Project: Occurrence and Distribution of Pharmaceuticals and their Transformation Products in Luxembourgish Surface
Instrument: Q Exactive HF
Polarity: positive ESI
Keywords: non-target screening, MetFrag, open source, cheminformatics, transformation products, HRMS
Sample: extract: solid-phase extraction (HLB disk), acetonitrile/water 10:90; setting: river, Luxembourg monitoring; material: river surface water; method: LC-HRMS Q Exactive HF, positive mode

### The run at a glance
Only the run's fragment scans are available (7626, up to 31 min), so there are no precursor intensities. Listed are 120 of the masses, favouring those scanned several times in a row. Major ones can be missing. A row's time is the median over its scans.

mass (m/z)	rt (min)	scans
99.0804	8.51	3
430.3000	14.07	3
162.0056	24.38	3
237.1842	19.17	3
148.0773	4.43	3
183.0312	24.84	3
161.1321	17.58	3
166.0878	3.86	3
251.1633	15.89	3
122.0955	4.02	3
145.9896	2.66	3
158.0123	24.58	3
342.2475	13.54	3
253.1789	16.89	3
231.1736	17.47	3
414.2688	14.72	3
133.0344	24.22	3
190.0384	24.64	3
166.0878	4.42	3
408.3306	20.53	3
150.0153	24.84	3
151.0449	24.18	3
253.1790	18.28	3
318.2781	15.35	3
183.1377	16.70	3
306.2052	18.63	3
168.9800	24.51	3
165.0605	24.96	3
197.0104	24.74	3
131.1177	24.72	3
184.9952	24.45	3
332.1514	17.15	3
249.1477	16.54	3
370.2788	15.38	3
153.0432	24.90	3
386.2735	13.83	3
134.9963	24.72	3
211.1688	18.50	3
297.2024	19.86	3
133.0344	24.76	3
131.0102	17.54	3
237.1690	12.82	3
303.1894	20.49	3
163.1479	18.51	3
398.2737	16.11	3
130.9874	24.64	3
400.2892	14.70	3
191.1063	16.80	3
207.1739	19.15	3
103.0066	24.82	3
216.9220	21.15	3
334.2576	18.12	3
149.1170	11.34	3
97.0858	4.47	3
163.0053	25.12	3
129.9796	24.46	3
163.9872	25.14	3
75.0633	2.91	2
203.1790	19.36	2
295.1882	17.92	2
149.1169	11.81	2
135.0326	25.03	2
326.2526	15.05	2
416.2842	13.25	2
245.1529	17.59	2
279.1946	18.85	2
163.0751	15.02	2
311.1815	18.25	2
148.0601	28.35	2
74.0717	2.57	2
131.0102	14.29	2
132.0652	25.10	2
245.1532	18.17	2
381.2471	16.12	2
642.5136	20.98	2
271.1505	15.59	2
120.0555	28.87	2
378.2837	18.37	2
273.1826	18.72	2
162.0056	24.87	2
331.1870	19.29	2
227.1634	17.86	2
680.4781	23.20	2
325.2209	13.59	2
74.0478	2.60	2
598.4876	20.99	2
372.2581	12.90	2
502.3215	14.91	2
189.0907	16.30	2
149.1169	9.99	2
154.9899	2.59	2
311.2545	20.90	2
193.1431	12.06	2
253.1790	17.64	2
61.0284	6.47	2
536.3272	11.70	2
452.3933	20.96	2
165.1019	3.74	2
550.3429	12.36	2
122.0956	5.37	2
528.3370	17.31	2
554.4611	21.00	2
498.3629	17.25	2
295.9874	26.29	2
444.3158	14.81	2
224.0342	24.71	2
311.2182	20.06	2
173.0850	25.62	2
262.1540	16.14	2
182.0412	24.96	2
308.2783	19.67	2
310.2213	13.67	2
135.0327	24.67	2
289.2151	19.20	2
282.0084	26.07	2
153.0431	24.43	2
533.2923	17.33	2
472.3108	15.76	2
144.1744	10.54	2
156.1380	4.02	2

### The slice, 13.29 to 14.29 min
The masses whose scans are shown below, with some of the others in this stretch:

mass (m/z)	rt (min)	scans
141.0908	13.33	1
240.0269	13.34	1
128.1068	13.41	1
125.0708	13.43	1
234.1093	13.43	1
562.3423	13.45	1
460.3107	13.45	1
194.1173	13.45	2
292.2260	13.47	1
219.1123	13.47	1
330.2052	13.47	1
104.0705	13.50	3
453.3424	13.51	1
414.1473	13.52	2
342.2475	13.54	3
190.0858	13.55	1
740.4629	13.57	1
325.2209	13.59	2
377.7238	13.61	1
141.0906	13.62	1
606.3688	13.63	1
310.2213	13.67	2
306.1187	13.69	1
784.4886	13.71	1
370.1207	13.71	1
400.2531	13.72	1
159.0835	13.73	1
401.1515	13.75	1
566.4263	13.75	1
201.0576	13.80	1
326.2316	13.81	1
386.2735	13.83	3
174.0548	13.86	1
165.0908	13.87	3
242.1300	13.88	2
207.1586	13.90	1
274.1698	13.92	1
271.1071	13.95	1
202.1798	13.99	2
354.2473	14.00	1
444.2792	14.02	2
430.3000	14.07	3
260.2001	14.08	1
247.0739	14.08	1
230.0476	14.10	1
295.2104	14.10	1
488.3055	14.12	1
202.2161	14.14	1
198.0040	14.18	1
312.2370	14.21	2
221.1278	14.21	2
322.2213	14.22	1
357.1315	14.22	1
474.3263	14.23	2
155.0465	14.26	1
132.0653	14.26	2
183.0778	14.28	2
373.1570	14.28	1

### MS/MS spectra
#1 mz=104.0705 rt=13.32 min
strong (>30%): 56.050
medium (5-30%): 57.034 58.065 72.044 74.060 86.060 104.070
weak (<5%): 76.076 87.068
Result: C4H10NO2+; most likely C4H9NO2 as [M+H]+. No structure assigned. (p = 0.89).
Fragment ions: 56.050 C3H6N+; 57.034 C3H5O+; 58.065 C3H8N+; 72.044 C3H6NO+; 74.060 C3H8NO+; 86.060 C4H8NO+; 104.070 precursor

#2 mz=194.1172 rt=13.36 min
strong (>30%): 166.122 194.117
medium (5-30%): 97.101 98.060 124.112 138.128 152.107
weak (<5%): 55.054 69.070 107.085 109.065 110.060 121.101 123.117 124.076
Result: The ion is C11H16NO2+. (p = 0.92).
Fragment ions: 55.054 C4H7+; 69.070 C5H9+; 97.101 C7H13+; 98.060 C5H8NO+; 109.065 C7H9O+; 110.060 C6H8NO+; 124.076 C7H10NO+; 124.112 C8H14N+; 138.128 C9H16N+; 152.107 C9H14NO+; 166.122 C10H16NO+; 194.117 precursor

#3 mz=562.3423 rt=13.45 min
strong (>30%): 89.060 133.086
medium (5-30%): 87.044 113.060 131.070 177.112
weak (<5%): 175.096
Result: C24H52NO13+; most likely C24H48O13 as [M+NH4]+. No structure assigned. (p = 0.94).
Chance of each structure for C24H48O13 [M+NH4]+: COC(=O)CCOCCOCCOCCOCCOCCOCCOCCOCCOCCOCCO: 0.40; O=C(O)CCCOCCOCCOCCOCCOCCOCCOCCOCCOCCOCCO (in silico): 0.04; other: 0.56
Fragment ions: 87.044 C4H7O2+; 89.060 C4H9O2+; 113.060 C6H9O2+; 131.070 C6H11O3+; 133.086 C6H13O3+; 175.096 C8H15O4+; 177.112 C8H17O4+

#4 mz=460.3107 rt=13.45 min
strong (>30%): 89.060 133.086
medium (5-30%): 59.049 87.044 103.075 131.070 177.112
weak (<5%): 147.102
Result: C20H46NO10+; most likely C20H42O10 as [M+NH4]+. No structure assigned. (p = 0.99). Likely class: Organooxygen compounds.
Chance of each structure for C20H42O10 [M+NH4]+: CC(O)COC(C)COCCOCCOCCOCCOCCOCCOCCO (in silico): 0.09; CC(CO)OCC(C)OCCOCCOCCOCCOCCOCCOCCO (in silico): 0.06; other: 0.85
Fragment ions: 59.049 C3H7O+; 87.044 C4H7O2+; 89.060 C4H9O2+; 103.075 C5H11O2+; 131.070 C6H11O3+; 133.086 C6H13O3+; 177.112 C8H17O4+

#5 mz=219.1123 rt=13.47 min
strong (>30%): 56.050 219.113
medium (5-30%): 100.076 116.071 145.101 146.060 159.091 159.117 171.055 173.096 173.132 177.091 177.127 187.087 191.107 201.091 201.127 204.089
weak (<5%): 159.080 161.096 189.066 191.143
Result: [M+H]+ of C12H14N2O2, probably 4-methoxy-1,5-dimethyl-2-phenylpyrazol-3-one, COc1c(C)n(C)n(-c2ccccc2)c1=O. (p = 0.72). Likely class: Azoles.
Chance of each structure for C12H14N2O2 [M+H]+: 4-methoxy-1,5-dimethyl-2-phenylpyrazol-3-one, COc1c(C)n(C)n(-c2ccccc2)c1=O: 0.72; other: 0.28
Fragment ions: 56.050 C3H6N+; 100.076 C5H10NO+; 116.071 C5H10NO2+; 145.101 C11H13+; 146.060 C9H8NO+; 159.080 C11H11O+; 159.091 C10H11N2+; 171.055 C10H7N2O+; 177.091 C11H13O2+; 187.087 C11H11N2O+; 189.066 C10H9N2O2+; 204.089 C11H12N2O2+•; 219.113 precursor

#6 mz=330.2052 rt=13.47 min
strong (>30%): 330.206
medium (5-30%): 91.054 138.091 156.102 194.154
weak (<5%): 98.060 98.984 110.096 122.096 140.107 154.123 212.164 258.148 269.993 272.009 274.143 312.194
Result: C20H28NO3+; most likely C20H28NO3 as [M]+. No structure assigned. (p = 0.72).
Chance of each structure for C20H28NO3 [M]+: CCCC[N+]1(C)C2CC(OC(=O)Cc3ccccc3)CC1C1OC12: 0.10; CC(C)C[N+]1(C)C2CC(OC(=O)Cc3ccccc3)CC1C1OC12 (in silico): 0.06; other: 0.84
Fragment ions: 91.054 C7H7+; 98.060 C5H8NO+; 110.096 C7H12N+; 122.096 C8H12N+; 138.091 C8H12NO+; 140.107 C8H14NO+; 154.123 C9H16NO+; 156.102 C8H14NO2+; 194.154 C12H20NO+; 212.164 C12H22NO2+; 274.143 C16H20NO3+; 330.206 precursor

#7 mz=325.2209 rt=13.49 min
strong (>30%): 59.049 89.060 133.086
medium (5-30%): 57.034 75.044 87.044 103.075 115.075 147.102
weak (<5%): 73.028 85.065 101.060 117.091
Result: C15H33O7+; most likely C15H32O7 as [M+H]+. No structure assigned. (p = 0.97). Likely class: Organooxygen compounds.
Chance of each structure for C15H32O7 [M+H]+: OCCCOCCCOCCCOCCOCCOCCO (in silico): 0.06; CCOCCOCCOCCOCCOCCOCCOC: 0.05; COCCOCCCOCCOCCOCCOCCOC (in silico): 0.03; other: 0.86
Fragment ions: 57.034 C3H5O+; 59.049 C3H7O+; 73.028 C3H5O2+; 75.044 C3H7O2+; 87.044 C4H7O2+; 89.060 C4H9O2+; 103.075 C5H11O2+; 115.075 C6H11O2+; 117.091 C6H13O2+; 133.086 C6H13O3+; 147.102 C7H15O3+

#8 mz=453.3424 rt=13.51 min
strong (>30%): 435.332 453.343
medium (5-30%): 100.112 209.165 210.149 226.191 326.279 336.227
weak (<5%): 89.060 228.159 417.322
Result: The ion is C24H45N4O4+. (p = 1.00). Likely class: Lactams.
Fragment ions: 100.112 C6H14N+; 209.165 C12H21N2O+; 210.149 C12H20NO2+; 226.191 C12H24N3O+; 326.279 C18H36N3O2+; 336.227 C18H30N3O3+; 417.322 C24H41N4O2+; 435.332 C24H43N4O3+; 453.343 precursor

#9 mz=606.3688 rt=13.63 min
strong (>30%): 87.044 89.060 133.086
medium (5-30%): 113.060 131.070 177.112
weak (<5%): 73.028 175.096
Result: C26H56NO14+; most likely C26H52O14 as [M+NH4]+. No structure assigned. (p = 0.98).
Chance of each structure for C26H52O14 [M+NH4]+: COC(=O)CCOCCOCCOCCOCCOCCOCCOCCOCCOCCOCCOCCO: 0.27; OCCOCCOCCOCCOCCOCCOC=COCCOCCOCCOCCOCCOCCO (in silico): 0.04; CC(=O)OCCOCCOCCOCCOCCOCCOCCOCCOCCOCCOCCOCCO (in silico): 0.03; other: 0.66
Fragment ions: 87.044 C4H7O2+; 89.060 C4H9O2+; 113.060 C6H9O2+; 131.070 C6H11O3+; 133.086 C6H13O3+; 177.112 C8H17O4+

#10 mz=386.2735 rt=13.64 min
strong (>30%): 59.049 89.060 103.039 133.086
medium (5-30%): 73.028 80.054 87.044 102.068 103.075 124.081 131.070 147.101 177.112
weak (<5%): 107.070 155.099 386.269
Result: C17H40NO8+; most likely C17H36O8 as [M+NH4]+. No structure assigned. (p = 0.93). Likely class: Organooxygen compounds.
Chance of each structure for C17H36O8 [M+NH4]+: CC(CO)OCC(C)OCC(C)OCCOCCOCCOCCO (in silico): 0.15; CCCOCCOCCOCCOCCOCCOCCOCCO: 0.04; other: 0.81
Fragment ions: 59.049 C3H7O+; 73.028 C3H5O2+; 87.044 C4H7O2+; 89.060 C4H9O2+; 103.039 C4H7O3+; 103.075 C5H11O2+; 131.070 C6H11O3+; 133.086 C6H13O3+; 147.101 C7H15O3+; 177.112 C8H17O4+

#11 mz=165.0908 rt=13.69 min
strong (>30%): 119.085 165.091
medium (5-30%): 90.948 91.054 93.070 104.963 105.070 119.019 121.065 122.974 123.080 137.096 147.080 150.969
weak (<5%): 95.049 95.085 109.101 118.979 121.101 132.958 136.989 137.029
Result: The ion is C10H13O2+. (p = 1.00).
Chance of each structure for C10H12O2 [M+H]+: Duroquinone, CC1=C(C)C(=O)C(C)=C(C)C1=O: 0.10; 2-caren-4,8-olide, CC1=CC2C3CC1OC(=O)C23C: 0.07; CC1=C2CCC(C)C=C2OC1=O: 0.06; other: 0.77
Fragment ions: 91.054 C7H7+; 93.070 C7H9+; 95.049 C6H7O+; 95.085 C7H11+; 105.070 C8H9+; 109.101 C8H13+; 119.085 C9H11+; 121.065 C8H9O+; 121.101 C9H13+; 123.080 C8H11O+; 137.096 C9H13O+; 147.080 C10H11O+; 165.091 precursor

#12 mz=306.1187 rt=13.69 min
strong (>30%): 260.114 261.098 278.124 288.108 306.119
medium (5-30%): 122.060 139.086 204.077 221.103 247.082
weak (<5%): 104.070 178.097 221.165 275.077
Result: C13H16N5O4+; most likely C13H15N5O4 as [M+H]+. No structure assigned. (p = 0.80).
Fragment ions: 104.070 C4H10NO2+; 122.060 C7H8NO+; 139.086 C7H11N2O+; 204.077 C10H10N3O2+; 221.103 C10H13N4O2+; 247.082 C11H11N4O3+; 260.114 C12H14N5O2+; 261.098 C12H13N4O3+; 278.124 C12H16N5O3+; 288.108 C13H14N5O3+; 306.119 precursor

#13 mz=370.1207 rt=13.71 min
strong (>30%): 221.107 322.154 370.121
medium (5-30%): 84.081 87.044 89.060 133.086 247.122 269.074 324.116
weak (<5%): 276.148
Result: C19H20N3O3S+; most likely C19H19N3O3S as [M+H]+. No structure assigned. (p = 0.95). Likely class: Benzothiazepines.
Chance of each structure for C19H19N3O3S [M+H]+: O=C(O)CN1CCN(C2=Nc3ccccc3S(=O)c3ccccc32)CC1 (in silico): 0.22; other: 0.78
Fragment ions: 84.081 C5H10N+; 87.044 C4H7O2+; 221.107 C15H13N2+; 247.122 C17H15N2+; 269.074 C15H13N2OS+; 322.154 C19H20N3O2+; 324.116 C18H18N3OS+; 370.121 precursor

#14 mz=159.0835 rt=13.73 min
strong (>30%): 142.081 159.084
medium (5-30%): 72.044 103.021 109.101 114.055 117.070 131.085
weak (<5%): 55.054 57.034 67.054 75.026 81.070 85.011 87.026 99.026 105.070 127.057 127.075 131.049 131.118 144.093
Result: Ion formula probably C8H15OS+. (p = 0.81).
Chance of each structure for C8H14OS [M+H]+: 1-oxido-4-propan-2-ylidenethian-1-ium, CC(C)=C1CC[S+]([O-])CC1: 0.10; other: 0.90
Fragment ions: 55.054 C4H7+; 57.034 C3H5O+; 67.054 C5H7+; 75.026 C3H7S+; 81.070 C6H9+; 85.011 C4H5S+; 87.026 C4H7S+; 99.026 C5H7S+; 103.021 C4H7OS+; 105.070 C8H9+; 109.101 C8H13+; 127.057 C7H11S+; 159.084 precursor

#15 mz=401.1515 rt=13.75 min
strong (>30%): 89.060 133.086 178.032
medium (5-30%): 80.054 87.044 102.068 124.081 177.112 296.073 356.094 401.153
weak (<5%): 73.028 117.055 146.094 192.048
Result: Tentatively CC(=O)OC1C(=O)N(CCN(C)C)c2ccccc2SC1c1ccc(O)cc1 (C21H24N2O4S, [M+H]+). (p = 0.52). Likely class: Benzothiazepines.
Chance of each structure for C21H24N2O4S [M+H]+: CC(=O)OC1C(=O)N(CCN(C)C)c2ccccc2SC1c1ccc(O)cc1: 0.52; other: 0.48
Fragment ions: 73.028 C3H5O2+; 87.044 C4H7O2+; 178.032 C9H8NOS+; 296.073 C17H14NO2S+; 356.094 C19H18NO4S+; 401.153 precursor

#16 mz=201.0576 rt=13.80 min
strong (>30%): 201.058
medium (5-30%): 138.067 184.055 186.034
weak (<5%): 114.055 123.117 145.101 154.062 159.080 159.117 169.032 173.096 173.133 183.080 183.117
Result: C9H13O3S+; most likely C9H12O3S as [M+H]+. No structure assigned. (p = 0.96).
Fragment ions: 138.067 C8H10O2+•; 169.032 C8H9O2S+; 184.055 C9H12O2S+•; 186.034 C8H10O3S+•; 201.058 precursor

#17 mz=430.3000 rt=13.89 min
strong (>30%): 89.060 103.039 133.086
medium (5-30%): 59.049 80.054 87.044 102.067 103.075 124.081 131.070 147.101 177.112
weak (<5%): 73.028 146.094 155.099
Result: C19H44NO9+; most likely C19H40O9 as [M+NH4]+. No structure assigned. (p = 0.97). Likely class: Organooxygen compounds.
Fragment ions: 59.049 C3H7O+; 73.028 C3H5O2+; 87.044 C4H7O2+; 89.060 C4H9O2+; 103.039 C4H7O3+; 103.075 C5H11O2+; 131.070 C6H11O3+; 133.086 C6H13O3+; 147.101 C7H15O3+; 177.112 C8H17O4+

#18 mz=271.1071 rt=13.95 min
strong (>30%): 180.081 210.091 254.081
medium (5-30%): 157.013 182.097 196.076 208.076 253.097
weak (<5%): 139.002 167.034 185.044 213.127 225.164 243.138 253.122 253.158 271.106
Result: Level 3: C15H14N2O3 | [M+H]+ | 10,11-Dihydro-10,11-dihydroxycarbamazepine or isomer | NC(=O)N1c2ccccc2C(O)C(O)c2ccccc21. Class: Benzazepines.
Fragment ions: 180.081 C13H10N+; 182.097 C13H12N+; 208.076 C14H10NO+; 210.091 C14H12NO+; 253.097 C15H13N2O2+; 254.081 C15H12NO3+; 271.106 precursor

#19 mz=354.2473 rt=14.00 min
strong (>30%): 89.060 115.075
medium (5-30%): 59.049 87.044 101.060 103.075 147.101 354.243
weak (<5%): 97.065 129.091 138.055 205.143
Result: Ion formula probably C16H36NO7+. (p = 0.51).
Fragment ions: 59.049 C3H7O+; 87.044 C4H7O2+; 89.060 C4H9O2+; 101.060 C5H9O2+; 103.075 C5H11O2+; 115.075 C6H11O2+; 147.101 C7H15O3+

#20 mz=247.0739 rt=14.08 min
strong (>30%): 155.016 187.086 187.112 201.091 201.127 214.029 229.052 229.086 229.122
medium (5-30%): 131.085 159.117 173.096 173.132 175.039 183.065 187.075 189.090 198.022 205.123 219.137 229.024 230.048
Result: Ion formula probably C9H15N2O4S+. Another ion of the same compound would help confirm this.

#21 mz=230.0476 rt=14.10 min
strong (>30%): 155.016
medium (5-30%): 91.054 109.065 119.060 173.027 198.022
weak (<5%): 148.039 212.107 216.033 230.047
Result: Tentatively methyl N-(4-methylphenyl)sulfonylcarbamate, COC(=O)NS(=O)(=O)c1ccc(C)cc1 (C9H11NO4S, [M+H]+). (p = 0.67). Likely class: Benzene and substituted derivatives.
Chance of each structure for C9H11NO4S [M+H]+: methyl N-(4-methylphenyl)sulfonylcarbamate, COC(=O)NS(=O)(=O)c1ccc(C)cc1: 0.67; other: 0.33
Fragment ions: 91.054 C7H7+; 109.065 C7H9O+; 148.039 C8H6NO2+; 155.016 C7H7O2S+; 173.027 C7H9O3S+; 198.022 C8H8NO3S+; 230.047 precursor

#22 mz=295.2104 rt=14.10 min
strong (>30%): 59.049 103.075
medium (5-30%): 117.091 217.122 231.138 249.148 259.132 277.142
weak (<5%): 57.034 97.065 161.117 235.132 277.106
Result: C14H31O6+; most likely C14H30O6 as [M+H]+. No structure assigned. (p = 0.97). Likely class: Organooxygen compounds.
Chance of each structure for C14H30O6 [M+H]+: CC(O)COC(C)COC(C)COC(C)COCCO (in silico): 0.13; other: 0.87
Fragment ions: 57.034 C3H5O+; 59.049 C3H7O+; 103.075 C5H11O2+; 117.091 C6H13O2+; 161.117 C8H17O3+

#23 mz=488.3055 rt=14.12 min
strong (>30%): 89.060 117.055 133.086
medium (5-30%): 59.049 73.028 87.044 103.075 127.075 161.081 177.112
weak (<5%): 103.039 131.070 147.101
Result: C21H46NO11+; most likely C21H42O11 as [M+NH4]+. No structure assigned. (p = 0.97). Likely class: Carboxylic acids and derivatives.
Chance of each structure for C21H42O11 [M+NH4]+: CCOCCOCCOCCOCCOCCOCCOCCOCCOCC(=O)OC: 0.40; CCOC(=O)CCOCCOCCOCCOCCOCCOCCOCCOCCO: 0.25; other: 0.35
Fragment ions: 59.049 C3H7O+; 73.028 C3H5O2+; 87.044 C4H7O2+; 89.060 C4H9O2+; 103.075 C5H11O2+; 117.055 C5H9O3+; 127.075 C7H11O2+; 133.086 C6H13O3+; 147.101 C7H15O3+; 161.081 C7H13O4+; 177.112 C8H17O4+

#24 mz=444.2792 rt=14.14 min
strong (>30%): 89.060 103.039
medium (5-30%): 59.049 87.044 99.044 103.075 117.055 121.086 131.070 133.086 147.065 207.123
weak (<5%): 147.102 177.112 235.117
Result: C19H42NO10+; most likely C19H38O10 as [M+NH4]+. No structure assigned. (p = 0.97). Likely class: Carboxylic acids and derivatives.
Chance of each structure for C19H38O10 [M+NH4]+: CCOC(=O)COCCOCCOCCOCCOCCOCCOCCOC: 0.27; CCOCCOCCOCCOCCOCCOCCOCCOCC(=O)OC: 0.04; other: 0.69
Fragment ions: 59.049 C3H7O+; 87.044 C4H7O2+; 89.060 C4H9O2+; 99.044 C5H7O2+; 103.039 C4H7O3+; 103.075 C5H11O2+; 117.055 C5H9O3+; 121.086 C5H13O3+; 131.070 C6H11O3+; 133.086 C6H13O3+; 147.065 C6H11O4+; 207.123 C9H19O5+

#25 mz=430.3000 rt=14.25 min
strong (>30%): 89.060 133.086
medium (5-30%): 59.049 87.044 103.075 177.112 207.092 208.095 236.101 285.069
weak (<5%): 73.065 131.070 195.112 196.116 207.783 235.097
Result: C19H44NO9+; most likely C19H40O9 as [M+NH4]+. No structure assigned. (p = 0.80). Likely class: Organooxygen compounds.
Chance of each structure for C19H40O9 [M+NH4]+: CCCOCCOCCOCCOCCOCCOCCOCCOCCO: 0.10; CC(C)OCCOCCOCCOCCOCCOCCOCCOCCO: 0.05; other: 0.85
Fragment ions: 59.049 C3H7O+; 87.044 C4H7O2+; 89.060 C4H9O2+; 103.075 C5H11O2+; 131.070 C6H11O3+; 133.086 C6H13O3+; 177.112 C8H17O4+

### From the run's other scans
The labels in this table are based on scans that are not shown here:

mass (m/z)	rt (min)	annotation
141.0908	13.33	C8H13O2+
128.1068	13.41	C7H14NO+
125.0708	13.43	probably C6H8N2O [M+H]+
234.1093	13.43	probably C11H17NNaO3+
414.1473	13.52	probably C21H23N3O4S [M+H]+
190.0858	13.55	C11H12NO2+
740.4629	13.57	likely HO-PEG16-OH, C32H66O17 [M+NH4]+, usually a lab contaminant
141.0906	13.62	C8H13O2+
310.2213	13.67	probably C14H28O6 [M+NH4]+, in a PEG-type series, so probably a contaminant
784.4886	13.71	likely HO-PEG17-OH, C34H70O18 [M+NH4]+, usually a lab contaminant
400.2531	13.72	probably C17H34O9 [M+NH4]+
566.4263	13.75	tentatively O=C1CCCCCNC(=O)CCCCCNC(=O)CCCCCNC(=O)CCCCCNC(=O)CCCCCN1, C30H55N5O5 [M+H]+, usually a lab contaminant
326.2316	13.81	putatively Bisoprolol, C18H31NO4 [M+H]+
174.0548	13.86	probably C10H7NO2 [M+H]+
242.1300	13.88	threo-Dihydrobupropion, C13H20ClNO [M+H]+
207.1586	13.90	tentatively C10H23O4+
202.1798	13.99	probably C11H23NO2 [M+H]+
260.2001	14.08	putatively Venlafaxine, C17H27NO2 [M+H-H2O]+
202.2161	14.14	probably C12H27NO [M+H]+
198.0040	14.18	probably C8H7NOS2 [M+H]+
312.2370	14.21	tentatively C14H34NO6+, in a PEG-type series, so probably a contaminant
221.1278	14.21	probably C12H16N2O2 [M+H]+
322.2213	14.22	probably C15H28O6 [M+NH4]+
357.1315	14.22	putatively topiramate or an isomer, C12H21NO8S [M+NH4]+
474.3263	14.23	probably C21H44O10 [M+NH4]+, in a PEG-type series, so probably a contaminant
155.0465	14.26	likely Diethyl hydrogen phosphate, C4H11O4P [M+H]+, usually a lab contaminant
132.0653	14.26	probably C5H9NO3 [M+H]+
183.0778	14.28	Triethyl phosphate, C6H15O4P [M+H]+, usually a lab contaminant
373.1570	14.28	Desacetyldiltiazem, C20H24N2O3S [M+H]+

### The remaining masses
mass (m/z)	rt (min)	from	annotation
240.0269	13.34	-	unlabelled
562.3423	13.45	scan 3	probably C24H48O13 [M+NH4]+, in a PEG-type series, so probably a contaminant
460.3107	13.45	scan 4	probably C20H42O10 [M+NH4]+, in a PEG-type series, so probably a contaminant
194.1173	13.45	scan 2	C11H16NO2+
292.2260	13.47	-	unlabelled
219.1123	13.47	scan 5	likely 4-methoxy-1,5-dimethyl-2-phenylpyrazol-3-one, C12H14N2O2 [M+H]+
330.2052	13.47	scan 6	probably C20H28NO3 [M]+
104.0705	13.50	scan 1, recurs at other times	probably C4H9NO2 [M+H]+ (perhaps background, or a peak's tail)
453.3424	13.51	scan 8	C24H45N4O4+
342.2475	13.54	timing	probably [M+NH4]+ of the molecule that gives 325.2209 (C15H32O7), in a PEG-type series, so probably a contaminant
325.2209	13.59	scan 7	probably C15H32O7 [M+H]+, in a PEG-type series, so probably a contaminant
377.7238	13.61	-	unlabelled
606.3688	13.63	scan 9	probably C26H52O14 [M+NH4]+, in a PEG-type series, so probably a contaminant
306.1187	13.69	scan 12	probably C13H15N5O4 [M+H]+
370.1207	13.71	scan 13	probably C19H19N3O3S [M+H]+
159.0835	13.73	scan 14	tentatively C8H15OS+
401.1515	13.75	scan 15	tentatively CC(=O)OC1C(=O)N(CCN(C)C)c2ccccc2SC1c1ccc(O)cc1, C21H24N2O4S [M+H]+
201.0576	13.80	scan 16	probably C9H12O3S [M+H]+
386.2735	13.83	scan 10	probably C17H36O8 [M+NH4]+, in a PEG-type series, so probably a contaminant
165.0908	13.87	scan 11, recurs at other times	C10H13O2+ (perhaps background, or a peak's tail)
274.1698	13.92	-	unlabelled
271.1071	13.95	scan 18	tentatively 10,11-Dihydro-10,11-dihydroxycarbamazepine or an isomer, C15H14N2O3 [M+H]+
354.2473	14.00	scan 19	tentatively C16H36NO7+, in a PEG-type series, so probably a contaminant
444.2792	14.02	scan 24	probably C19H38O10 [M+NH4]+
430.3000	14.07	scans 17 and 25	probably C19H40O9 [M+NH4]+, in a PEG-type series, so probably a contaminant
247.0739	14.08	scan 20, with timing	probably [M+NH4]+ of the molecule that gives 230.0476 (tentatively methyl N-(4-methylphenyl)sulfonylcarbamate)
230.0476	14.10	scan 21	tentatively methyl N-(4-methylphenyl)sulfonylcarbamate, C9H11NO4S [M+H]+
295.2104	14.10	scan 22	probably C14H30O6 [M+H]+
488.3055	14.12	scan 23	probably C21H42O11 [M+NH4]+

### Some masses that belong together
- At 13.59 min, 2 masses probably come from one molecule, C15H32O7, in a PEG-type series, so probably a contaminant: 325.2209 [M+H]+ and 342.2475 [M+NH4]+.
- At 14.10 min, 2 masses probably come from one molecule, tentatively methyl N-(4-methylphenyl)sulfonylcarbamate (C9H11NO4S): 230.0476 [M+H]+ and 247.0739 [M+NH4]+.